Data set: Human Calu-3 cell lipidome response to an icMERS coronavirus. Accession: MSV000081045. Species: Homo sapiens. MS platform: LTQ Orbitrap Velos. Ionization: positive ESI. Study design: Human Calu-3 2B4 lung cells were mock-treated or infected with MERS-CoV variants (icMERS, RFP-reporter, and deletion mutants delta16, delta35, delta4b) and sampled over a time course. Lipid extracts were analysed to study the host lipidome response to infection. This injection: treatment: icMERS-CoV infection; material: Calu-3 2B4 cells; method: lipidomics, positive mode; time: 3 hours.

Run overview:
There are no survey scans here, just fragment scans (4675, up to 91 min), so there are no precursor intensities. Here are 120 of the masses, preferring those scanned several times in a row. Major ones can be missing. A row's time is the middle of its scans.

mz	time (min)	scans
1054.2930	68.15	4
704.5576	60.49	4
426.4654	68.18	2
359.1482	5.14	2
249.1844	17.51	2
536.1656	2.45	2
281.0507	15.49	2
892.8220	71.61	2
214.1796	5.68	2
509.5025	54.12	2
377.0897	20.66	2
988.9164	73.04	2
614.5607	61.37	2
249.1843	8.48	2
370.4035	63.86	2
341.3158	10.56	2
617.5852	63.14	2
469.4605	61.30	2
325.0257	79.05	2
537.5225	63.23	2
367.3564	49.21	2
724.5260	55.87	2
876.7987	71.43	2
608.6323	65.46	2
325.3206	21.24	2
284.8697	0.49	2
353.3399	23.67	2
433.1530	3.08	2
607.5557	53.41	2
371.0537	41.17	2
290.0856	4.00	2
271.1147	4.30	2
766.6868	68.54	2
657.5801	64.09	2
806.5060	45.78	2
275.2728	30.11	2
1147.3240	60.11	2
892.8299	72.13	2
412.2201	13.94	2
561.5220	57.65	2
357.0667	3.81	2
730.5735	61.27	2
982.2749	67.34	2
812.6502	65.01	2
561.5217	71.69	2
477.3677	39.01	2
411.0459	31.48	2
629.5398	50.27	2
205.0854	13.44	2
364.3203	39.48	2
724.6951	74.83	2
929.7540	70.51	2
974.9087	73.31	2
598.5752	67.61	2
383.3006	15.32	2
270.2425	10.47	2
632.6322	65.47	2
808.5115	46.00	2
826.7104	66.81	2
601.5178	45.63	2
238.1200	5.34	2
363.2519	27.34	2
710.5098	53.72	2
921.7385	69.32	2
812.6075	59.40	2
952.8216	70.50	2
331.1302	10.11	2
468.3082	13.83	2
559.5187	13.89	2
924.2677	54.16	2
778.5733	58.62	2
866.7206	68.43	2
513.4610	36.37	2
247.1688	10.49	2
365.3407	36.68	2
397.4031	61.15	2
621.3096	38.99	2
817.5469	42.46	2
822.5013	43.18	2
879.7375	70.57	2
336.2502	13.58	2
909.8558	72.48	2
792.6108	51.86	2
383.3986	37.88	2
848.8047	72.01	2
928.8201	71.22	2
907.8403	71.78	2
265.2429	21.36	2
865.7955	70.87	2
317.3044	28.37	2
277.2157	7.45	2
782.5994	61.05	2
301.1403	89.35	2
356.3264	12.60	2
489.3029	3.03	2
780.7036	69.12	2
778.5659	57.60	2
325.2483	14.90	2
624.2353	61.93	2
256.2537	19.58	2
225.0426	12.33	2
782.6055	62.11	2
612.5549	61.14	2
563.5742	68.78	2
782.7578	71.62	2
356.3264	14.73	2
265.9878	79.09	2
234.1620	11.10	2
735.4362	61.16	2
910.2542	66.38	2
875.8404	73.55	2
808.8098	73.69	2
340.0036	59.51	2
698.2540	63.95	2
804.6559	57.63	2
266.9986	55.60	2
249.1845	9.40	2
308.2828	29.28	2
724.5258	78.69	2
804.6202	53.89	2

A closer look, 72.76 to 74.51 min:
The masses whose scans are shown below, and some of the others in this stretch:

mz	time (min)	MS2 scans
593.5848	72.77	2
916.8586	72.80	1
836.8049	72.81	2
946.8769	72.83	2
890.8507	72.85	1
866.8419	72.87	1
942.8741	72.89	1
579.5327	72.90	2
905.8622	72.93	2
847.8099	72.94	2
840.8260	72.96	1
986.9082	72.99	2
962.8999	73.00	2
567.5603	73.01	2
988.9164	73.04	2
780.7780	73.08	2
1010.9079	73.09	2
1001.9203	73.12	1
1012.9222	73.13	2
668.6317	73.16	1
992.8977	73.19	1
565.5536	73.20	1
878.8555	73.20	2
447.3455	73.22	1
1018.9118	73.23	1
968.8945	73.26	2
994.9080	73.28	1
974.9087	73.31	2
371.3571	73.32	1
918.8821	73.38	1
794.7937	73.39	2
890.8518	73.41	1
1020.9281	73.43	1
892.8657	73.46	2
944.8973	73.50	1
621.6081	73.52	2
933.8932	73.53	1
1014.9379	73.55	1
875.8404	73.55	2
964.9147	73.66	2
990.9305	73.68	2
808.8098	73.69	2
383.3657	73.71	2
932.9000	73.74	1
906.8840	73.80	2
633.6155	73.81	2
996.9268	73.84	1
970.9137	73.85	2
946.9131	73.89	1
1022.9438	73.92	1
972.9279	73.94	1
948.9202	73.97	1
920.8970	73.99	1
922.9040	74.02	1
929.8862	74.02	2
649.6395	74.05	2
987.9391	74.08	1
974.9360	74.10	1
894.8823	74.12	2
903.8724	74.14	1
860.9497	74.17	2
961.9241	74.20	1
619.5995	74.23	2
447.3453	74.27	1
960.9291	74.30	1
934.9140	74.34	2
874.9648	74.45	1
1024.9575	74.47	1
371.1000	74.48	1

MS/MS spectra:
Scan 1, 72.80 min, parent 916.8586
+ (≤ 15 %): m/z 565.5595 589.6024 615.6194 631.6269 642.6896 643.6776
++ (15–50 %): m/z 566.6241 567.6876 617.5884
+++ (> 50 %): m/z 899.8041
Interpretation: Ion formula probably C59H112NO5+. What was isolated is the M+2 isotope of that ion.

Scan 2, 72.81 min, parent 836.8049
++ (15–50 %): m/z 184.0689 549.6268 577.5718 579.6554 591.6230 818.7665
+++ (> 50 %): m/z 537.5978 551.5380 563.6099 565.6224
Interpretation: Ion formula probably C53H106NO5+. Confidence 0.80.
Peak assignments: m/z 537.5978 C37H77O+; m/z 551.5380 C36H71O3+; m/z 563.6099 C39H79O+

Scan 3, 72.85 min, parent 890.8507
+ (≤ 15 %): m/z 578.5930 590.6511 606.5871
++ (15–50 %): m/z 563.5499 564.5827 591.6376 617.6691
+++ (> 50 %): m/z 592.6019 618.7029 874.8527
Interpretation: Ion formula probably C57H112NO5+.

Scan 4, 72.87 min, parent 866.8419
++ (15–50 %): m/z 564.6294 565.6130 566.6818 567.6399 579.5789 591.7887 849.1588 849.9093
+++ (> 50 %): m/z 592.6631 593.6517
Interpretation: Ion formula probably C55H110NO5+. What was isolated is the M+2 isotope of that ion.

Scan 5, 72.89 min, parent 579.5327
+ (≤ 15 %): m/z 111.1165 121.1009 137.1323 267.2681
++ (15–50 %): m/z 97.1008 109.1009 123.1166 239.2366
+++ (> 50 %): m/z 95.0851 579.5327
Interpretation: Ion formula probably C37H71O4+.
Peak assignments: m/z 95.0851 C7H11+; m/z 97.1008 C7H13+; m/z 109.1009 C8H13+; m/z 111.1165 C8H15+; m/z 121.1009 C9H13+; m/z 123.1166 C9H15+; m/z 137.1323 C10H17+; m/z 239.2366 C16H31O+; m/z 267.2681 C18H35O+; m/z 579.5327 C37H71O4+ precursor

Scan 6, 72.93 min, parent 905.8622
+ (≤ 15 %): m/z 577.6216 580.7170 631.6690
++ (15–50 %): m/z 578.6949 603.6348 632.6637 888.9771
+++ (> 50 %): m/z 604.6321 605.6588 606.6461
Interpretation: Ion formula probably C57H113N2O5+. This scan alone may not settle the call.

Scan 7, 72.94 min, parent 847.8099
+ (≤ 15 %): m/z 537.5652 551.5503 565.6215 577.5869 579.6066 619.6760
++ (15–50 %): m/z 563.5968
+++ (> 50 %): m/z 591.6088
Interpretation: Ion formula probably C55H107O5+.
Peak assignments: m/z 579.6066 C39H79O2+; m/z 591.6088 C40H79O2+; m/z 619.6760 C43H87O+

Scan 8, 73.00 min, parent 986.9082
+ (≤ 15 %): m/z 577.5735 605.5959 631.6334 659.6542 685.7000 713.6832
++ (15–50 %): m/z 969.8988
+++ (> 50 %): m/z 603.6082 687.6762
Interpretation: The ion is C63H120NO6+. This scan alone may not settle the call.

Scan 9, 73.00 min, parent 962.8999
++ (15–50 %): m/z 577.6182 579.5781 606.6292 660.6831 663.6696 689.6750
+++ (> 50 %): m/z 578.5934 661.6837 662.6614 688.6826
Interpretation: The ion is C61H118NO6+. What was isolated is the M+2 isotope of that ion.

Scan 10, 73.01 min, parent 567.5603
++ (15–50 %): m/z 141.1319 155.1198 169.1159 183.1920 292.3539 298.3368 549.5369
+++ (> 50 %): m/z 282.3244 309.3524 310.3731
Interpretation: Ion formula probably C39H71N2+. This scan alone may not settle the call. Much of the strong signal is not assigned to this ion.

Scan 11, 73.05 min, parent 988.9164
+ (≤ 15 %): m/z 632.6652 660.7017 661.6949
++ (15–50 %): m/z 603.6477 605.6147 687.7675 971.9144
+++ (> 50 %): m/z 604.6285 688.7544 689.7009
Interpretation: Ion formula probably C63H120NO6+. What was isolated is the M+2 isotope of that ion.

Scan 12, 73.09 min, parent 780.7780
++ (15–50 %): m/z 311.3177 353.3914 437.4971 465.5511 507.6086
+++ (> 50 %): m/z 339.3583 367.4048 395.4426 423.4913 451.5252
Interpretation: Ion formula probably C50H102NO4+. This scan alone may not settle the call.

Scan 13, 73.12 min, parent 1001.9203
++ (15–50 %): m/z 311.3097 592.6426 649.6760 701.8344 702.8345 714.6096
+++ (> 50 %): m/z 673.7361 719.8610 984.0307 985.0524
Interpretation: Ion formula probably C63H121N2O6+. This ion alone may not settle the call.

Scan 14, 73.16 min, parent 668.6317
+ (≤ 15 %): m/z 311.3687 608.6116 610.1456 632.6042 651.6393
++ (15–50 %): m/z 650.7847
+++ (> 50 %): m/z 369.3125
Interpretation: The ion is C45H82NO2+. This scan alone may not settle the call.

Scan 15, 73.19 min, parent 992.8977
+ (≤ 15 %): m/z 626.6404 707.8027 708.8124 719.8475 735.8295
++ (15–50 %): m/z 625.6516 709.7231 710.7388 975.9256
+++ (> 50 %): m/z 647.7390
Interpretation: Ion formula probably C65H118NO5+.

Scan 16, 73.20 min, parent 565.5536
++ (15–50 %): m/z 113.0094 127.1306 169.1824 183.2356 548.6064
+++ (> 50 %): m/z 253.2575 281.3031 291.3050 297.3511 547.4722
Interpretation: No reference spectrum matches. Formula: undetermined.

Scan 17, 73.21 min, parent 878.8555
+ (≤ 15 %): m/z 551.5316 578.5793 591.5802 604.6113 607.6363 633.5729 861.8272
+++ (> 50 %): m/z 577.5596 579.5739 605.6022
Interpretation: Ion formula probably C56H112NO5+. This scan alone may not settle the call.

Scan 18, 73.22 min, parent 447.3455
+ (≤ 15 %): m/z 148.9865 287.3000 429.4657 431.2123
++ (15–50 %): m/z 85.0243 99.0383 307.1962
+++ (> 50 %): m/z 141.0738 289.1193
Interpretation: Ion formula probably C28H47O4+. This scan alone may not settle the call. Much of the strong signal is not assigned to this ion.

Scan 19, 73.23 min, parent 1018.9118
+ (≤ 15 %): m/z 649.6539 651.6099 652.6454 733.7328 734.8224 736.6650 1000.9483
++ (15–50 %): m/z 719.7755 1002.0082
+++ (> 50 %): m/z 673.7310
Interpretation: Ion formula probably C67H120NO5+. This scan alone may not settle the call.

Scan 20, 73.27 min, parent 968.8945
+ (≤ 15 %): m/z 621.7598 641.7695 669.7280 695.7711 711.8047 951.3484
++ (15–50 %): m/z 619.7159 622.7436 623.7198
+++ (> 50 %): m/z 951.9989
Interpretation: Ion formula probably C63H118NO5+. This scan alone may not settle the call.

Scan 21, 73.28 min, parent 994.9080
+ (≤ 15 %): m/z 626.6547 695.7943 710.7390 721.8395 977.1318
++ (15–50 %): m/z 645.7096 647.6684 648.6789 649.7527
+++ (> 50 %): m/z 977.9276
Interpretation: Ion formula probably C65H118NO5+. What was isolated is the M+2 isotope of that ion.

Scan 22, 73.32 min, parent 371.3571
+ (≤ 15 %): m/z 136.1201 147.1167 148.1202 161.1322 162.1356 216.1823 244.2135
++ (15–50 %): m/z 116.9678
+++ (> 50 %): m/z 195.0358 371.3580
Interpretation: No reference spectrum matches. Formula: undetermined. Low-mass fragments fit 161.1322 C12H17+, 147.1167 C11H15+.

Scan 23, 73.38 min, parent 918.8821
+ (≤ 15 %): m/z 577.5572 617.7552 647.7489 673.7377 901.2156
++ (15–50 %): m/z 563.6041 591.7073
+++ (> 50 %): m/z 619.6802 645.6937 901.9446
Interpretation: Ion formula probably C59H116NO5+. This scan alone may not settle the call.

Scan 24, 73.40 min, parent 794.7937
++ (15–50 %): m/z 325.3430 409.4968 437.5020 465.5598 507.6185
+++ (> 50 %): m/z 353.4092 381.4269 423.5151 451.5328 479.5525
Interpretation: Ion formula probably C51H104NO4+.

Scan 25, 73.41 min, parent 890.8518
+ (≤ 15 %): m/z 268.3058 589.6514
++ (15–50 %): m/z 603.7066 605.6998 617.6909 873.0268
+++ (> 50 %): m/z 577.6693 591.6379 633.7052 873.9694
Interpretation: Ion formula probably C57H112NO5+. This scan alone may not settle the call.

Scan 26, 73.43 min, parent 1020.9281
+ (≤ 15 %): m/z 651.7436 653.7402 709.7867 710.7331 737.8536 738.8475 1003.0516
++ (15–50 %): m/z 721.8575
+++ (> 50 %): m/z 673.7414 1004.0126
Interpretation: Ion formula probably C67H122NO5+. This scan alone may not settle the call.

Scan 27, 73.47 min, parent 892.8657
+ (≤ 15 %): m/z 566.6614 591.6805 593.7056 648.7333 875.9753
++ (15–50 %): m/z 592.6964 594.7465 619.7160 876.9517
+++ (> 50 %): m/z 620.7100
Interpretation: Ion formula probably C57H114NO5+. This scan alone may not settle the call.

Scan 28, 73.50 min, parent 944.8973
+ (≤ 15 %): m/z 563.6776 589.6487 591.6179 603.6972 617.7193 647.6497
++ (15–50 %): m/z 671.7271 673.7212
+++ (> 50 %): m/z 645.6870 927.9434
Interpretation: Ion formula probably C61H118NO5+. This scan alone may not settle the call.

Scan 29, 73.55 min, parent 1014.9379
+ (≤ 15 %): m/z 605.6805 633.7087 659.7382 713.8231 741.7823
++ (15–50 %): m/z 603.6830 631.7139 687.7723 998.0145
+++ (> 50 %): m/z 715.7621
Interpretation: The ion is C65H124NO6+. This scan alone may not settle the call.

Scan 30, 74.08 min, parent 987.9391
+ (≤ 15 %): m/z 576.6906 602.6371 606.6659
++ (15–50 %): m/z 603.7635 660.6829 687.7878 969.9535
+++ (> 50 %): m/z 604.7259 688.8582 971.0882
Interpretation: Ion formula probably C63H123N2O5+. This ion alone may not settle the call.

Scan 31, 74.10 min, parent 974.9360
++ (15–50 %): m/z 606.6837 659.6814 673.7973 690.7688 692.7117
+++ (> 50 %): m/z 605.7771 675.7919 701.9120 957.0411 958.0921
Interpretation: Ion formula probably C63H122NO5+. What was isolated is the M+2 isotope of that ion.

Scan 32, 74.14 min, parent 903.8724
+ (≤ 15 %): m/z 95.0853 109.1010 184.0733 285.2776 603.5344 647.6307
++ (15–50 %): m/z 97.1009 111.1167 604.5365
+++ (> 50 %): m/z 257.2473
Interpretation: Ion formula probably C59H115O5+.
Peak assignments: m/z 95.0853 C7H11+; m/z 97.1009 C7H13+; m/z 109.1010 C8H13+; m/z 111.1167 C8H15+; m/z 257.2473 C16H33O2+; m/z 285.2776 C18H37O2+; m/z 647.6307 C43H83O3+

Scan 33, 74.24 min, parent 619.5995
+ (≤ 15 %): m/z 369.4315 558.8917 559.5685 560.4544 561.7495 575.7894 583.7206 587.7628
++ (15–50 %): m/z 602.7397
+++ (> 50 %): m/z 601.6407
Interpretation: Reads as inorganic or metal-containing ion. Confidence 0.65.

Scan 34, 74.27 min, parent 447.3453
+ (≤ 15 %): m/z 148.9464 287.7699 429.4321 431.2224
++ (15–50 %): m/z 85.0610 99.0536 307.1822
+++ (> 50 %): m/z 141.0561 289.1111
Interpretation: Ion formula probably C28H47O4+. This scan alone may not settle the call. Much of the strong signal is not assigned to this ion.

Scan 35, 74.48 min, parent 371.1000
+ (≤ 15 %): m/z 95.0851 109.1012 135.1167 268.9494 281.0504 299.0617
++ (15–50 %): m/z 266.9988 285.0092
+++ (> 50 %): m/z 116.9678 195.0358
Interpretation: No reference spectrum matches. Formula: undetermined. Low-mass fragments fit 135.1167 C10H15+, 109.1012 C8H13+, 95.0851 C7H11+.

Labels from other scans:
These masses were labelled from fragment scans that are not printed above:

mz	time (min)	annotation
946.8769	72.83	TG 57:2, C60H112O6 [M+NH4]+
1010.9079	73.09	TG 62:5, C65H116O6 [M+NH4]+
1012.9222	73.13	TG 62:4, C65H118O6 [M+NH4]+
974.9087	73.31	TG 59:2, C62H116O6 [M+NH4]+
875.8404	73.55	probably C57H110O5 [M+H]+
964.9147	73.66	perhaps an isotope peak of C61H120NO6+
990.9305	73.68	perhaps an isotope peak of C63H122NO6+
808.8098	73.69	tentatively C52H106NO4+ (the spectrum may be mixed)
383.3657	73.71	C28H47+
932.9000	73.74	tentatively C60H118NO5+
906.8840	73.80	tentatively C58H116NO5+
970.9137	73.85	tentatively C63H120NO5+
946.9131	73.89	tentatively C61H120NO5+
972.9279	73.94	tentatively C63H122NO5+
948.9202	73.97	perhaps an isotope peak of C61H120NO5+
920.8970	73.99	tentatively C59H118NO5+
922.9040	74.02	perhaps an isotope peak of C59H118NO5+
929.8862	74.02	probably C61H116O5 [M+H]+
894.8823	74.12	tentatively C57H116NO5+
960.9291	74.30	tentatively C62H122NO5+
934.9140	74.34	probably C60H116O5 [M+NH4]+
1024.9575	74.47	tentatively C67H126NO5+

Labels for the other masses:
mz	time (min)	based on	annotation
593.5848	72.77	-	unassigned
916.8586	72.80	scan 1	perhaps an isotope peak of C59H112NO5+
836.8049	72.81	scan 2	tentatively C53H106NO5+
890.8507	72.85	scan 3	tentatively C57H112NO5+
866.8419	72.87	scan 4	perhaps an isotope peak of C55H110NO5+
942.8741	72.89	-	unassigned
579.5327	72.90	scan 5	tentatively C37H71O4+
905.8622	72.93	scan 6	tentatively C57H113N2O5+
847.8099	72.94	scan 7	tentatively C55H107O5+
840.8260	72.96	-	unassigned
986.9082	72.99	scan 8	probably C63H120NO6+
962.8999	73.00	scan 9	perhaps an isotope peak of C61H118NO6+
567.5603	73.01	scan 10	tentatively C39H71N2+ (the spectrum may be mixed)
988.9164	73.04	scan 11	perhaps an isotope peak of C63H120NO6+
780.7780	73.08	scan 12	tentatively C50H102NO4+
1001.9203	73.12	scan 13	tentatively C63H121N2O6+
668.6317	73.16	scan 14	probably C45H82NO2+
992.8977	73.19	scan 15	tentatively C65H118NO5+
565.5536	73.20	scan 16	unassigned
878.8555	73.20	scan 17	tentatively C56H112NO5+
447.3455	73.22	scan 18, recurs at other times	tentatively C28H47O4+ (the spectrum may be mixed) (perhaps background, or a peak's tail)
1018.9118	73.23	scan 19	tentatively C67H120NO5+
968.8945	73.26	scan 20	tentatively C63H118NO5+
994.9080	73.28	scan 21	perhaps an isotope peak of C65H118NO5+
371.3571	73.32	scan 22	unassigned
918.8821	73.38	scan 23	tentatively C59H116NO5+
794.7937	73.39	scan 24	tentatively C51H104NO4+
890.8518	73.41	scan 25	tentatively C57H112NO5+
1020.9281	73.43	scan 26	tentatively C67H122NO5+
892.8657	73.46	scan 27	tentatively C57H114NO5+
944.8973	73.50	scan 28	tentatively C61H118NO5+
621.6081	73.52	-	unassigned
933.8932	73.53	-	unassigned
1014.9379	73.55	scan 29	probably C65H124NO6+
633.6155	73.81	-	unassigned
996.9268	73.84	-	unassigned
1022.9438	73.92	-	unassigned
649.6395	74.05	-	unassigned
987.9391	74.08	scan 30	tentatively C63H123N2O5+
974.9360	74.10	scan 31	perhaps an isotope peak of C63H122NO5+
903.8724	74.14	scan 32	tentatively C59H115O5+
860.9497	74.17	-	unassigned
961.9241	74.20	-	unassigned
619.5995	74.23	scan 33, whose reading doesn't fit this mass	unassigned
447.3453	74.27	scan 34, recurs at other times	tentatively C28H47O4+ (the spectrum may be mixed) (perhaps background, or a peak's tail)
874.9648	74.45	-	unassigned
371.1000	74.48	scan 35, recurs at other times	unassigned (perhaps background, or a peak's tail)